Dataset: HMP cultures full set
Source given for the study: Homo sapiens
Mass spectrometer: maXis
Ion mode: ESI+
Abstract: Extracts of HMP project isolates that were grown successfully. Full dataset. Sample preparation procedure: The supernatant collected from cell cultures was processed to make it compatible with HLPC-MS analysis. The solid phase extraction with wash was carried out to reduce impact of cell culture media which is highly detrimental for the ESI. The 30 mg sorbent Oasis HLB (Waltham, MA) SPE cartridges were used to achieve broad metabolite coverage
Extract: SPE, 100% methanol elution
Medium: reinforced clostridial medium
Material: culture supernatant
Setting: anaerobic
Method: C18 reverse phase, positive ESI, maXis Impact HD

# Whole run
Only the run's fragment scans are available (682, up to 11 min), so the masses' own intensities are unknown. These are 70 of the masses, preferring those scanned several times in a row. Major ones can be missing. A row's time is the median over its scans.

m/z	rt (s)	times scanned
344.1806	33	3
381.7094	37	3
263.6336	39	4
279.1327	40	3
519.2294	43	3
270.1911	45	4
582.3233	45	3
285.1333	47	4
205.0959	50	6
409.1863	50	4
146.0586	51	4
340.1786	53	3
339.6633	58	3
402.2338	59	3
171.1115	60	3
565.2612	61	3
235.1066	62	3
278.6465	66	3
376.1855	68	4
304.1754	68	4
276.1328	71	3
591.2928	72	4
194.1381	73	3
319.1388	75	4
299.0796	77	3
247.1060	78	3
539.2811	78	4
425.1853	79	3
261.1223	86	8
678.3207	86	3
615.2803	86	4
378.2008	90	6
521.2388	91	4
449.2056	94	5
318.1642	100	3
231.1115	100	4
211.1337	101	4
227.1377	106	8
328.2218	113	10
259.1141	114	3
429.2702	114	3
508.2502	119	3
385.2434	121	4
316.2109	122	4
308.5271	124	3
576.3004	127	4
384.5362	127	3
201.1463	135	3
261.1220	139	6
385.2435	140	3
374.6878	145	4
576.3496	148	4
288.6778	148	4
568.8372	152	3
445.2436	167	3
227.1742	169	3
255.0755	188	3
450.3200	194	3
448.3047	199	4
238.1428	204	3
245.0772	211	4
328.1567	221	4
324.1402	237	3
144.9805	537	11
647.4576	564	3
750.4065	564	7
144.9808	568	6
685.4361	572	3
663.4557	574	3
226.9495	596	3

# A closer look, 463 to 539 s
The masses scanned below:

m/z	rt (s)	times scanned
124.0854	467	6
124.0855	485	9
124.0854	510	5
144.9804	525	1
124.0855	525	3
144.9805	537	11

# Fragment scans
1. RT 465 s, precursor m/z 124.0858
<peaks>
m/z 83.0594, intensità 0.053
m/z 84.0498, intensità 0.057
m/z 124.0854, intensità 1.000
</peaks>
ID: Best ion formula, uncertain: C6H10N3+. A better scan would help confirm this.

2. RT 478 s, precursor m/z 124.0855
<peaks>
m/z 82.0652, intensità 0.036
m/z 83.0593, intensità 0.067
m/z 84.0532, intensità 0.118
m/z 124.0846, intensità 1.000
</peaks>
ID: Likely formula C4H11N3 ([M+Na]+, ion C4H11N3Na+). A better scan would help confirm this. Confidence 0.71.
Fragment ions: 83.0593 C4H7N2+ | 124.0846 C4H11N3Na+ precursor

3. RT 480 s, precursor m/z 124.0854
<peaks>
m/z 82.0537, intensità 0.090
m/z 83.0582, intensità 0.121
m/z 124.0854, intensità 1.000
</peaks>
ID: Best ion formula, uncertain: C4H11N3Na+. A better scan would help confirm this. Confidence 0.83.
Fragment ions: 83.0582 C2H8N2Na+ | 124.0854 C4H11N3Na+ precursor

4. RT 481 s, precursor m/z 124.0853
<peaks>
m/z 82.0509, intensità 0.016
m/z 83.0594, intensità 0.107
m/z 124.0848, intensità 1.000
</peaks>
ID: Likely formula C4H11N3 ([M+Na]+, ion C4H11N3Na+). A better scan would help confirm this. Confidence 0.72.
Fragment ions: 83.0594 C4H7N2+ | 124.0848 C4H11N3Na+ precursor

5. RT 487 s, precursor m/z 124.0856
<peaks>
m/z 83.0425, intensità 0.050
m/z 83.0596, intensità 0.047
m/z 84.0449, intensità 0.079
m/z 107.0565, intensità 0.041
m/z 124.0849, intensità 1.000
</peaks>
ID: Best ion formula, uncertain: C4H11N3Na+. A better scan would help confirm this.

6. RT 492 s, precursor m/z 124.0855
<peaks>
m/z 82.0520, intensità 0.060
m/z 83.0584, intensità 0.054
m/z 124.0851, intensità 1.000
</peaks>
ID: Best ion formula, uncertain: C4H11N3Na+. A better scan would help confirm this.

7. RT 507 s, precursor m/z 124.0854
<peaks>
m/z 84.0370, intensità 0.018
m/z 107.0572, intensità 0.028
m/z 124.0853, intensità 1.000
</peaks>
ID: Best ion formula, uncertain: C4H11N3Na+. A better scan would help confirm this. Confidence 0.57.
Fragment ions: 107.0572 C4H8N2Na+ | 124.0853 C4H11N3Na+ precursor

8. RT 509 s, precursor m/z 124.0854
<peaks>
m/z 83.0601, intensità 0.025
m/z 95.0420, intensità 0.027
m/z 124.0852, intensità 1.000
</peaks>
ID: Best ion formula, uncertain: C4H11N3Na+. A better scan would help confirm this.

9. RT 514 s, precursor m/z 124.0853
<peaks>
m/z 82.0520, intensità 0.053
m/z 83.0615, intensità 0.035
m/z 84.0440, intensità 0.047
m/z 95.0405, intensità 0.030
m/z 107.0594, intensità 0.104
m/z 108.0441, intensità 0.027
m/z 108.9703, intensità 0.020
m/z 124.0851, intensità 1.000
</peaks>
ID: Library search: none. No formula scored well. Precursor loses NH3 to 107.0594.

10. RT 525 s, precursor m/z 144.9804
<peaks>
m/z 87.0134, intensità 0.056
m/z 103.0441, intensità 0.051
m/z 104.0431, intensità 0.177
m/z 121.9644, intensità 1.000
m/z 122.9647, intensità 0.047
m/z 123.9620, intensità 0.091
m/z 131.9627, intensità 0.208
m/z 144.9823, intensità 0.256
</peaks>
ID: Best ion formula, uncertain: C2H7ClO3P+. A better scan would help confirm this. Some main peaks are unassigned, so the spectrum may be mixed.

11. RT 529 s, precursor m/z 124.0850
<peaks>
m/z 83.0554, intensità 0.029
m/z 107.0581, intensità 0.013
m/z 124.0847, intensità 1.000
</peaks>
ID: Best ion formula, uncertain: C4H11N3Na+. A better scan would help confirm this.

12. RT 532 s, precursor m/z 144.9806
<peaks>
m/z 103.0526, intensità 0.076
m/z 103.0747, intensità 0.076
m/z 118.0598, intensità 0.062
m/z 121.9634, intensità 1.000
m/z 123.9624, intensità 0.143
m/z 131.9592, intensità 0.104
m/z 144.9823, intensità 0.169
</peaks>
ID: Reads as inorganic or metal-containing ion. Confidence 0.80.

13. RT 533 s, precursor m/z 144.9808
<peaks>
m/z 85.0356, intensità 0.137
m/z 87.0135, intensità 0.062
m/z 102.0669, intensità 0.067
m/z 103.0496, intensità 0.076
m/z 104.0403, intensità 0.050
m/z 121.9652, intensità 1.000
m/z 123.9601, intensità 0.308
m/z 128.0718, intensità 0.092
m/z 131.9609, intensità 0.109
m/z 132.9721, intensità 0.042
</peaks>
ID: Reads as inorganic or metal-containing ion. Confidence 0.80.

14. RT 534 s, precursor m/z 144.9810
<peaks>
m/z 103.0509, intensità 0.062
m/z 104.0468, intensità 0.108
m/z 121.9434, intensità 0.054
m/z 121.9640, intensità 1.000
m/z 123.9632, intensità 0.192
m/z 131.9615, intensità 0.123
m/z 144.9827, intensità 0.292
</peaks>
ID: Reads as inorganic or metal-containing ion. Confidence 0.80.

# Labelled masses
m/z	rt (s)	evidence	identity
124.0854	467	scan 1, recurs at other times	tentatively C6H10N3+ (perhaps background, or a peak's tail)
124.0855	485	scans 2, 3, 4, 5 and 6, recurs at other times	probably C4H11N3 [M+Na]+ (perhaps background, or a peak's tail)
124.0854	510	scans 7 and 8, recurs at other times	tentatively C4H11N3Na+ (perhaps background, or a peak's tail)
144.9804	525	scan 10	tentatively C2H7ClO3P+ (the spectrum may be mixed)
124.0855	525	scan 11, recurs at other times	tentatively C4H11N3Na+ (perhaps background, or a peak's tail)
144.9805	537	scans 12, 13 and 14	probably an inorganic or metal-containing ion